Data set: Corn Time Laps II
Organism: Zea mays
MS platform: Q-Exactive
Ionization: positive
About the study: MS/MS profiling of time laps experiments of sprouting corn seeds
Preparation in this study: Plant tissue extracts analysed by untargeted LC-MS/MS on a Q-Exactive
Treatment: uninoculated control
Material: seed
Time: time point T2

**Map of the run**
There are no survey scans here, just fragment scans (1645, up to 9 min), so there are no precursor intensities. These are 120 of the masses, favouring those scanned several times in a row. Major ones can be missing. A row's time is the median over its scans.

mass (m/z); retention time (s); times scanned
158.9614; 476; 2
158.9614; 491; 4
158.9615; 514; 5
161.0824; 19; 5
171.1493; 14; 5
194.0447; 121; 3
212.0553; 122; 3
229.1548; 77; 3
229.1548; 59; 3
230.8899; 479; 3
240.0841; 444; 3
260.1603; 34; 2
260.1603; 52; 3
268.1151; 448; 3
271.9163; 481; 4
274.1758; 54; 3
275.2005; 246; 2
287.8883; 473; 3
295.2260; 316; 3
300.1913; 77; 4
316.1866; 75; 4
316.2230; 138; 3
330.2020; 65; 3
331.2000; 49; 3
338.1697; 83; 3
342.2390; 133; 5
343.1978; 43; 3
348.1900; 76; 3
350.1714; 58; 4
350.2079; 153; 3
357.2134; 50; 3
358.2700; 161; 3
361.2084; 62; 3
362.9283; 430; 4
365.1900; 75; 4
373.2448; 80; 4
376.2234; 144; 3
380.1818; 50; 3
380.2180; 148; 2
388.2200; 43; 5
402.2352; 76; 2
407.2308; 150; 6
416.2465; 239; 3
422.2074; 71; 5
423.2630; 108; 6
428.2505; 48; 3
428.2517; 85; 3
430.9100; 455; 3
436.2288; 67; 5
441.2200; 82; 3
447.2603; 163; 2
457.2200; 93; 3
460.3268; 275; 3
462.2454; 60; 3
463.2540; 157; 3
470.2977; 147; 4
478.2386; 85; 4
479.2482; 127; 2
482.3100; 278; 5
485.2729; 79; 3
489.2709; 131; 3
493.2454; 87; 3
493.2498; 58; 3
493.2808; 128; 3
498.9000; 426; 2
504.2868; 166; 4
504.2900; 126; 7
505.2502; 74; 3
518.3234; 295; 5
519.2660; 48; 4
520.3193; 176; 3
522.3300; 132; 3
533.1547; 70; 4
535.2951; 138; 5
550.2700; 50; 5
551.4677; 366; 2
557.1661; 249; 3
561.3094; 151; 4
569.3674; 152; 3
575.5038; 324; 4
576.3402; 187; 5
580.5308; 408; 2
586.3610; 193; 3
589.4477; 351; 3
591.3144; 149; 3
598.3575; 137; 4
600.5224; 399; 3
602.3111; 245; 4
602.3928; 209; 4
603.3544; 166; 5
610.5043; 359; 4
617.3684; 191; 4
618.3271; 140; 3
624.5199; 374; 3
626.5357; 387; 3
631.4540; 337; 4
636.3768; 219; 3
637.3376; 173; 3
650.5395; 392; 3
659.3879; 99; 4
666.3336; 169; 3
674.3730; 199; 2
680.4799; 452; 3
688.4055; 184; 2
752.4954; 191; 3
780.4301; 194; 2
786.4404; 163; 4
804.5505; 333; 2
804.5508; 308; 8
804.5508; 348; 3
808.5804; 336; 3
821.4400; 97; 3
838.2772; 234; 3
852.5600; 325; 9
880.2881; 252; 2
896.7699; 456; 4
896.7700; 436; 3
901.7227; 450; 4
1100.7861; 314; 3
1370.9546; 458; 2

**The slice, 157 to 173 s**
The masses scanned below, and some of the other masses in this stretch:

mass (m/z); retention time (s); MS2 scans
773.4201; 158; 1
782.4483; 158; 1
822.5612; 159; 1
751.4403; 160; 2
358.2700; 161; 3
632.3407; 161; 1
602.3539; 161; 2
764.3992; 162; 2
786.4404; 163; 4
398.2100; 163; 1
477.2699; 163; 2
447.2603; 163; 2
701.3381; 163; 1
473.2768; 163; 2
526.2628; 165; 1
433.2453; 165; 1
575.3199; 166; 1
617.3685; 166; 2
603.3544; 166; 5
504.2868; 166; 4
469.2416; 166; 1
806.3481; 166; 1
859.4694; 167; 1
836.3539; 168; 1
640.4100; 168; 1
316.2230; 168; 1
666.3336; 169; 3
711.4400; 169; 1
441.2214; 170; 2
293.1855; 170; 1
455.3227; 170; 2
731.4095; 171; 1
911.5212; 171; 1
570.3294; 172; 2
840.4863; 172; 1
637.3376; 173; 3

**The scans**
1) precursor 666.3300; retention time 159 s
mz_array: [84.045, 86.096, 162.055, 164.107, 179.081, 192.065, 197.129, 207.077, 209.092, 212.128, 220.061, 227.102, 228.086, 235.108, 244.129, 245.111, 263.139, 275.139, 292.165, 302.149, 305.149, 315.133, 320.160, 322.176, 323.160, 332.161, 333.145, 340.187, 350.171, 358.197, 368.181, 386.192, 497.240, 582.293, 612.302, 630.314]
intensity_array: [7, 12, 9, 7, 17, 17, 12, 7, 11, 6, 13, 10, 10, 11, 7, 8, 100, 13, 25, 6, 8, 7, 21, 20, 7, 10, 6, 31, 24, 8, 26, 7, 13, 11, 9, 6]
Ion formula probably C31H48N5O11+. A better scan would help confirm this. (p = 0.59).
Peak assignments: 84.045 C4H6NO+ | 86.096 C5H12N+ | 162.055 C9H8NO2+ | 164.107 C10H14NO+ | 179.081 C9H11N2O2+ | 192.065 C10H10NO3+ | 197.129 C10H17N2O2+ | 207.077 C10H11N2O3+ | 209.092 C10H13N2O3+ | 212.128 C11H18NO3+ | 220.061 C11H10NO4+ | 227.102 C10H15N2O4+ | 228.086 C10H14NO5+ | 235.108 C12H15N2O3+ | 244.129 C10H18N3O4+ | 263.139 C14H19N2O3+ | 275.139 C15H19N2O3+ | 292.165 C15H22N3O3+ | 302.149 C16H20N3O3+ | 305.149 C16H21N2O4+ | 320.160 C16H22N3O4+ | 322.176 C16H24N3O4+ | 323.160 C16H23N2O5+ | 332.161 C17H22N3O4+ | 333.145 C17H21N2O5+ | 340.187 C16H26N3O5+ | 350.171 C17H24N3O5+ | 358.197 C16H28N3O6+ | 368.181 C17H26N3O6+ | 386.192 C17H28N3O7+ | 497.240 C25H37O10+ | 612.302 C31H42N5O8+ (3 H2O lost) | 630.314 C31H44N5O9+ (2 H2O lost)

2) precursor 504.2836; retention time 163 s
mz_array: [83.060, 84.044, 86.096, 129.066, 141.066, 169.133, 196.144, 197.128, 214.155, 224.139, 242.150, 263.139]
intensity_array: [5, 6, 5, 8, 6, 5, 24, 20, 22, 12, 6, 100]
Ion formula C25H38N5O6+; adduct and structure open. (p = 0.97).
Peak assignments: 83.060 C4H7N2+ | 84.044 C4H6NO+ | 86.096 C5H12N+ | 129.066 C5H9N2O2+ | 141.066 C6H9N2O2+ | 169.133 C9H17N2O+ | 196.144 C10H18N3O+ | 197.128 C10H17N2O2+ | 214.155 C10H20N3O2+ | 224.139 C11H18N3O2+ | 242.150 C11H20N3O3+ | 263.139 C14H19N2O3+

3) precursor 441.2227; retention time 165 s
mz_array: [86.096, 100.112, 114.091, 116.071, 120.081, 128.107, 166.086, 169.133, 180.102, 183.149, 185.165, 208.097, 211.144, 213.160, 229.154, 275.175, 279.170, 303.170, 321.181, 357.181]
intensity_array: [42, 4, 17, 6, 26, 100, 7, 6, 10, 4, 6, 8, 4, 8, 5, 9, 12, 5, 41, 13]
Ion C21H33N2O8+, likely [M+H]+ of C21H32N2O8; structure open. (p = 0.88).
Peak assignments: 86.096 C5H12N+ | 100.112 C6H14N+ | 114.091 C6H12NO+ | 116.071 C5H10NO2+ | 120.081 C8H10N+ | 128.107 C7H14NO+ | 166.086 C9H12NO2+ | 169.133 C9H17N2O+ | 180.102 C10H14NO2+ | 183.149 C10H19N2O+ | 185.165 C10H21N2O+ | 208.097 C11H14NO3+ | 211.144 C11H19N2O2+ | 213.160 C11H21N2O2+ | 229.154 C11H21N2O3+ | 275.175 C16H23N2O2+ | 279.170 C15H23N2O3+ | 303.170 C17H23N2O3+ | 321.181 C17H25N2O4+ | 357.181 C20H25N2O4+
Chance of each structure for C21H32N2O8 [M+H]+: CC(C)CC(NC1OC(CO)C(O)C(O)C1O)C(=O)NC(Cc1ccccc1)C(=O)O (in silico) (11%) | not listed (89%)

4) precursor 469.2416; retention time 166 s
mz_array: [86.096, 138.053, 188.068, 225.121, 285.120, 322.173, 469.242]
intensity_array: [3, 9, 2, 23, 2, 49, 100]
Ion C23H34N4NaO5+, likely [M+Na]+ of C23H34N4O5; structure open. (p = 0.82).
Peak assignments: 86.096 C5H12N+ | 138.053 C5H9NNaO2+ | 188.068 C9H11NNaO2+ | 225.121 C9H18N2NaO3+ | 322.173 C14H25N3NaO4+ | 469.242 C23H34N4NaO5+ (precursor)

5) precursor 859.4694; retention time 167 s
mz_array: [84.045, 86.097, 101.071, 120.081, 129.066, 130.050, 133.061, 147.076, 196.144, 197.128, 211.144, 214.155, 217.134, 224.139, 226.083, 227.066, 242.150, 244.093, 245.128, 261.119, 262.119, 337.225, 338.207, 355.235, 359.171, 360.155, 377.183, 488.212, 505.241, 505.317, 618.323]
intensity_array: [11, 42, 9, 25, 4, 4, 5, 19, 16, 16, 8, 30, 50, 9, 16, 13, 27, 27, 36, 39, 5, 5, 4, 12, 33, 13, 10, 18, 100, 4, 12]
Ion C40H63N10O11+, likely [M+H]+ of C40H62N10O11; structure open. (p = 0.84).
Peak assignments: 84.045 C4H6NO+ | 86.097 C5H12N+ | 101.071 C4H9N2O+ | 120.081 C8H10N+ | 129.066 C5H9N2O2+ | 130.050 C5H8NO3+ | 133.061 C4H9N2O3+ | 147.076 C5H11N2O3+ | 196.144 C10H18N3O+ | 197.128 C10H17N2O2+ | 211.144 C11H19N2O2+ | 214.155 C10H20N3O2+ | 217.134 C13H17N2O+ | 224.139 C11H18N3O2+ | 242.150 C11H20N3O3+ | 244.093 C9H14N3O5+ | 245.128 C14H17N2O2+ | 261.119 C9H17N4O5+ | 262.119 C13H16N3O3+ | 338.207 C17H28N3O4+

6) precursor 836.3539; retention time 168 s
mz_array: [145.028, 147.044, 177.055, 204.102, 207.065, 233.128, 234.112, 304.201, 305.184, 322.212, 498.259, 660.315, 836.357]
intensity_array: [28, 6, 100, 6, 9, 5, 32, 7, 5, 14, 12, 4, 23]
Ion C43H54N3O14+, likely [M+H]+ of C43H53N3O14; structure open. (p = 0.80).
Peak assignments: 145.028 C9H5O2+ | 147.044 C9H7O2+ | 177.055 C10H9O3+ | 204.102 C12H14NO2+ | 207.065 C11H11O4+ | 233.128 C13H17N2O2+ | 234.112 C13H16NO3+ | 304.201 C17H26N3O2+ | 322.212 C17H28N3O3+ | 498.259 C27H36N3O6+ | 836.357 C43H54N3O14+ (precursor)

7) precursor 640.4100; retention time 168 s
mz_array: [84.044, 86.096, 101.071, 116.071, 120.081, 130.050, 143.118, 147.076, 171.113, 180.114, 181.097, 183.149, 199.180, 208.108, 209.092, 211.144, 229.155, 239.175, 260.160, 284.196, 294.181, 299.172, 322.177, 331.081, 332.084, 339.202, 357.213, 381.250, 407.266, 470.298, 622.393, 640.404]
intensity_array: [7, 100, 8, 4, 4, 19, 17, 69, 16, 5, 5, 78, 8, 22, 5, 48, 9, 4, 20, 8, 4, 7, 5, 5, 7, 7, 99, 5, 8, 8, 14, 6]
By mass alone: 147.076 C5H11N2O3+, 143.118 C7H15N2O+, 130.050 C5H8NO3+, 101.071 C4H9N2O+, 86.096 C5H12N+, 84.044 C4H6NO+.

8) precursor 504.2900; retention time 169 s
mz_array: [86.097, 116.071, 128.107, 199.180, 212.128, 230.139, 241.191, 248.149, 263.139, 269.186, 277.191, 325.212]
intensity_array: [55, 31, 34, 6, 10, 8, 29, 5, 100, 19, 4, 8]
Ion C23H42N3O9+, likely [M+H]+ of C23H41N3O9; structure open. (p = 0.79).
Peak assignments: 86.097 C5H12N+ | 116.071 C5H10NO2+ | 128.107 C7H14NO+ | 199.180 C11H23N2O+ | 212.128 C11H18NO3+ | 230.139 C11H20NO4+ | 241.191 C13H25N2O2+ | 248.149 C11H22NO5+ | 263.139 C14H19N2O3+ | 269.186 C14H25N2O3+ | 277.191 C16H25N2O2+ | 325.212 C17H29N2O4+

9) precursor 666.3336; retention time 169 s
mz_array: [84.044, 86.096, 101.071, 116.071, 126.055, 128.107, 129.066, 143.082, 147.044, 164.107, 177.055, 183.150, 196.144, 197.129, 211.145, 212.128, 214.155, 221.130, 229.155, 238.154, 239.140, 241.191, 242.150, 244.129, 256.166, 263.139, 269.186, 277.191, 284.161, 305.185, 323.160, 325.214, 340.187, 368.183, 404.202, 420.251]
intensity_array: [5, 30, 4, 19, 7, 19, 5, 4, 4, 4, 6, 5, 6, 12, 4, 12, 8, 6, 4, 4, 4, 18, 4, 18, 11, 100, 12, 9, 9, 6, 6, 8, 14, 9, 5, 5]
Ion C31H48N5O11+, likely [M+H]+ of C31H47N5O11; structure open. (p = 0.77).
Peak assignments: 84.044 C4H6NO+ | 86.096 C5H12N+ | 101.071 C4H9N2O+ | 116.071 C5H10NO2+ | 126.055 C6H8NO2+ | 128.107 C7H14NO+ | 129.066 C5H9N2O2+ | 143.082 C6H11N2O2+ | 147.044 C9H7O2+ | 164.107 C10H14NO+ | 177.055 C10H9O3+ | 183.150 C10H19N2O+ | 196.144 C10H18N3O+ | 197.129 C10H17N2O2+ | 211.145 C11H19N2O2+ | 212.128 C11H18NO3+ | 214.155 C10H20N3O2+ | 221.130 C12H17N2O2+ | 229.155 C11H21N2O3+ | 238.154 C12H20N3O2+ | 239.140 C12H19N2O3+ | 241.191 C13H25N2O2+ | 242.150 C11H20N3O3+ | 244.129 C10H18N3O4+ | 256.166 C12H22N3O3+ | 263.139 C14H19N2O3+ | 269.186 C14H25N2O3+ | 277.191 C16H25N2O2+ | 284.161 C13H22N3O4+ | 305.185 C17H25N2O3+ | 323.160 C16H23N2O5+ | 340.187 C16H26N3O5+ | 368.183 C17H26N3O6+ | 404.202 C17H30N3O8+

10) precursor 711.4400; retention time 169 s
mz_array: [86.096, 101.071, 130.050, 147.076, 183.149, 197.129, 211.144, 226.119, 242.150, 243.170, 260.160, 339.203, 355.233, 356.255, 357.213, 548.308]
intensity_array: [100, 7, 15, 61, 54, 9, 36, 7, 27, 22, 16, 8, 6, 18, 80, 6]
Ion C33H59N8O9+, likely [M+H]+ of C33H58N8O9; structure open. (p = 0.99).
Peak assignments: 86.096 C5H12N+ | 101.071 C4H9N2O+ | 130.050 C5H8NO3+ | 147.076 C5H11N2O3+ | 183.149 C10H19N2O+ | 197.129 C10H17N2O2+ | 211.144 C11H19N2O2+ | 226.119 C10H16N3O3+ | 242.150 C11H20N3O3+ | 243.170 C12H23N2O3+ | 260.160 C11H22N3O4+ | 548.308 C27H42N5O7+

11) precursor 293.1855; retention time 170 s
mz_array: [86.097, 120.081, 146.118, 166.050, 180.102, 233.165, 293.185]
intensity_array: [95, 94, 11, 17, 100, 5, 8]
Likely COC(=O)C(Cc1ccccc1)NC(=O)C(N)CC(C)C or a close isomer (C16H24N2O3, [M+H]+). (p = 0.70).
Peak assignments: 86.097 C5H12N+ | 120.081 C8H10N+ | 146.118 C7H16NO2+ | 166.050 C8H8NO3+ | 180.102 C10H14NO2+ | 233.165 C14H21N2O+ (C2H4O2 lost) | 293.185 C16H25N2O3+ (precursor)

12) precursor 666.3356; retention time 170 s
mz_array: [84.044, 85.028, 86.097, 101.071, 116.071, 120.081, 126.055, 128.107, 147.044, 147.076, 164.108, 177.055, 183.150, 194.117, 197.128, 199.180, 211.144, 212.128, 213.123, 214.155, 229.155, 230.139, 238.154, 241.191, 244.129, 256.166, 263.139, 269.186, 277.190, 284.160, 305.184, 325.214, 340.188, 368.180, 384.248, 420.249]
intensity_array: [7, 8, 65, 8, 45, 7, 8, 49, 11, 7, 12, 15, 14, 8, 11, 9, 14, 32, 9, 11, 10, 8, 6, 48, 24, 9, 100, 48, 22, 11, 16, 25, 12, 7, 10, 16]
Ion C31H48N5O11+, likely [M+H]+ of C31H47N5O11; structure open. A better scan would help confirm this. (p = 0.72).
Peak assignments: 84.044 C4H6NO+ | 85.028 C4H5O2+ | 86.097 C5H12N+ | 101.071 C4H9N2O+ | 116.071 C5H10NO2+ | 120.081 C8H10N+ | 126.055 C6H8NO2+ | 128.107 C7H14NO+ | 147.044 C9H7O2+ | 147.076 C5H11N2O3+ | 164.108 C10H14NO+ | 177.055 C10H9O3+ | 183.150 C10H19N2O+ | 194.117 C11H16NO2+ | 197.128 C10H17N2O2+ | 199.180 C11H23N2O+ | 211.144 C11H19N2O2+ | 212.128 C11H18NO3+ | 213.123 C10H17N2O3+ | 214.155 C10H20N3O2+ | 229.155 C11H21N2O3+ | 241.191 C13H25N2O2+ | 244.129 C10H18N3O4+ | 256.166 C12H22N3O3+ | 263.139 C14H19N2O3+ | 269.186 C14H25N2O3+ | 277.190 C16H25N2O2+ | 284.160 C13H22N3O4+ | 325.214 C20H27N3O+• | 368.180 C17H26N3O6+ | 384.248 C19H34N3O5+ | 420.249 C22H34N3O5+

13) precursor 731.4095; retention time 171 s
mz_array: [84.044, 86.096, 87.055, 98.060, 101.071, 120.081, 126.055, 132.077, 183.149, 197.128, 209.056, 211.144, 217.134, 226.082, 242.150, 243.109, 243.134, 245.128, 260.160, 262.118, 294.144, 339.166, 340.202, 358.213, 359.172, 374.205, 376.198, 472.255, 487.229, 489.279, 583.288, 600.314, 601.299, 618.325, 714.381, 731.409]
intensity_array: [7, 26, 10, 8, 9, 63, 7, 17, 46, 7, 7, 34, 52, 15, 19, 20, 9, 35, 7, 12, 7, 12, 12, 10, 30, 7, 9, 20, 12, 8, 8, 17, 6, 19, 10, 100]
Ion C35H55N8O9+, likely [M+H]+ of C35H54N8O9; structure open. (p = 0.85).
Peak assignments: 84.044 C4H6NO+ | 86.096 C5H12N+ | 87.055 C3H7N2O+ | 98.060 C5H8NO+ | 101.071 C4H9N2O+ | 120.081 C8H10N+ | 126.055 C6H8NO2+ | 132.077 C4H10N3O2+ | 183.149 C10H19N2O+ | 197.128 C10H17N2O2+ | 211.144 C11H19N2O2+ | 217.134 C13H17N2O+ | 242.150 C11H20N3O3+ | 243.134 C11H19N2O4+ | 245.128 C14H17N2O2+ | 260.160 C11H22N3O4+ | 262.118 C13H16N3O3+ | 294.144 C14H20N3O4+ | 340.202 C20H26N3O2+ | 358.213 C20H28N3O3+ | 374.205 C15H28N5O6+ | 487.229 C23H31N6O6+ | 601.299 C29H41N6O8+ | 618.325 C29H44N7O8+ | 714.381 C35H52N7O9+ (NH3 lost) | 731.409 C35H55N8O9+ (precursor)
Chance of each structure for C35H54N8O9 [M+H]+: CC(C)CC(N)C(=O)N1CCCC1C(=O)NC(Cc1ccccc1)C(=O)NC(CC(N)=O)C(=O)NC(CCC(N)=O)C(=O)NC(CC(C)C)C(=O)O (16%) | not listed (84%)

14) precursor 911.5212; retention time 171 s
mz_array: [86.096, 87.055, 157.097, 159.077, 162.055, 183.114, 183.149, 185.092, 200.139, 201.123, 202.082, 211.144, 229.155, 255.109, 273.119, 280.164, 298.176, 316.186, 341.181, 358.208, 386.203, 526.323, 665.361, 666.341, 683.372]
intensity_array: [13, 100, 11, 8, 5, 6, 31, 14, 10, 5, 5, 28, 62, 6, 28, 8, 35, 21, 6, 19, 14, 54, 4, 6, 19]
By mass alone: 159.077 C6H11N2O3+, 157.097 C7H13N2O2+, 87.055 C3H7N2O+, 86.096 C5H12N+.

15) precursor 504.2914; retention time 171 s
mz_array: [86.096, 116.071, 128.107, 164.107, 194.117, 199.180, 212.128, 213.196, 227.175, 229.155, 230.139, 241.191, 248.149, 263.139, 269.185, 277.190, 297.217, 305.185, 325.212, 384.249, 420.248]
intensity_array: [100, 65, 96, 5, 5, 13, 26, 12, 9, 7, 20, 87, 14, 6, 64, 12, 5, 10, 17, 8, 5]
Ion C23H42N3O9+, likely [M+H]+ of C23H41N3O9; structure open. (p = 0.79).
Peak assignments: 86.096 C5H12N+ | 116.071 C5H10NO2+ | 128.107 C7H14NO+ | 164.107 C10H14NO+ | 194.117 C11H16NO2+ | 199.180 C11H23N2O+ | 212.128 C11H18NO3+ | 213.196 C12H25N2O+ | 227.175 C12H23N2O2+ | 229.155 C11H21N2O3+ | 230.139 C11H20NO4+ | 241.191 C13H25N2O2+ | 248.149 C11H22NO5+ | 263.139 C14H19N2O3+ | 269.185 C14H25N2O3+ | 277.190 C16H25N2O2+ | 297.217 C16H29N2O3+ | 325.212 C17H29N2O4+ | 384.249 C19H34N3O5+ | 420.248 C22H34N3O5+

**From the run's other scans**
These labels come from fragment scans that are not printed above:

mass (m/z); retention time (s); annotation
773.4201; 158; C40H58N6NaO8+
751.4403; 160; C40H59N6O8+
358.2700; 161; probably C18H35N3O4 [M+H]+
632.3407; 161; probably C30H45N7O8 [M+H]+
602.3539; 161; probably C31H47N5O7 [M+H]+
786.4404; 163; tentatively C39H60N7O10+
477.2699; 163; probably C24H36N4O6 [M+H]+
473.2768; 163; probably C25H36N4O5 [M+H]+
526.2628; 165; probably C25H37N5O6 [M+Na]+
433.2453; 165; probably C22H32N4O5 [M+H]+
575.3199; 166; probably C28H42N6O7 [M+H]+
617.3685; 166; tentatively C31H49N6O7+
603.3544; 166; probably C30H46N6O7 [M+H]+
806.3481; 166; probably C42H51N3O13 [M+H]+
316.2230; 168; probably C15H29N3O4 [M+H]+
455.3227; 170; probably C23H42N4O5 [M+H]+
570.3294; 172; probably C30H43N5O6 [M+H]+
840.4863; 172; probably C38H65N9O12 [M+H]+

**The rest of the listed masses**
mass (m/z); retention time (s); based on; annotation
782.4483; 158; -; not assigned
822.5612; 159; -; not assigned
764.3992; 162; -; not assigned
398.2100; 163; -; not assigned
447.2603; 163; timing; probably [M+H]+ of the molecule that gives 469.2416 (C23H34N4O5)
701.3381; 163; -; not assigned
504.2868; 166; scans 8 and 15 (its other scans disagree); probably C23H41N3O9 [M+H]+
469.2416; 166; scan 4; probably C23H34N4O5 [M+Na]+
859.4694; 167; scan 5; probably C40H62N10O11 [M+H]+
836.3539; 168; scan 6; probably C43H53N3O14 [M+H]+
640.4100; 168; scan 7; not assigned
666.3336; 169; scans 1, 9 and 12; probably C31H47N5O11 [M+H]+
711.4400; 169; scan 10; probably C33H58N8O9 [M+H]+
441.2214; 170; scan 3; probably C21H32N2O8 [M+H]+
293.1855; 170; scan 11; likely COC(=O)C(Cc1ccccc1)NC(=O)C(N)CC(C)C or an isomer, C16H24N2O3 [M+H]+
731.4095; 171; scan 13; probably C35H54N8O9 [M+H]+
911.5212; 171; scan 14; not assigned
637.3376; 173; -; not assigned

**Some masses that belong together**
- At 166 s, 2 masses probably come from one molecule, C23H34N4O5: 469.2416 [M+Na]+ and 447.2603 [M+H]+.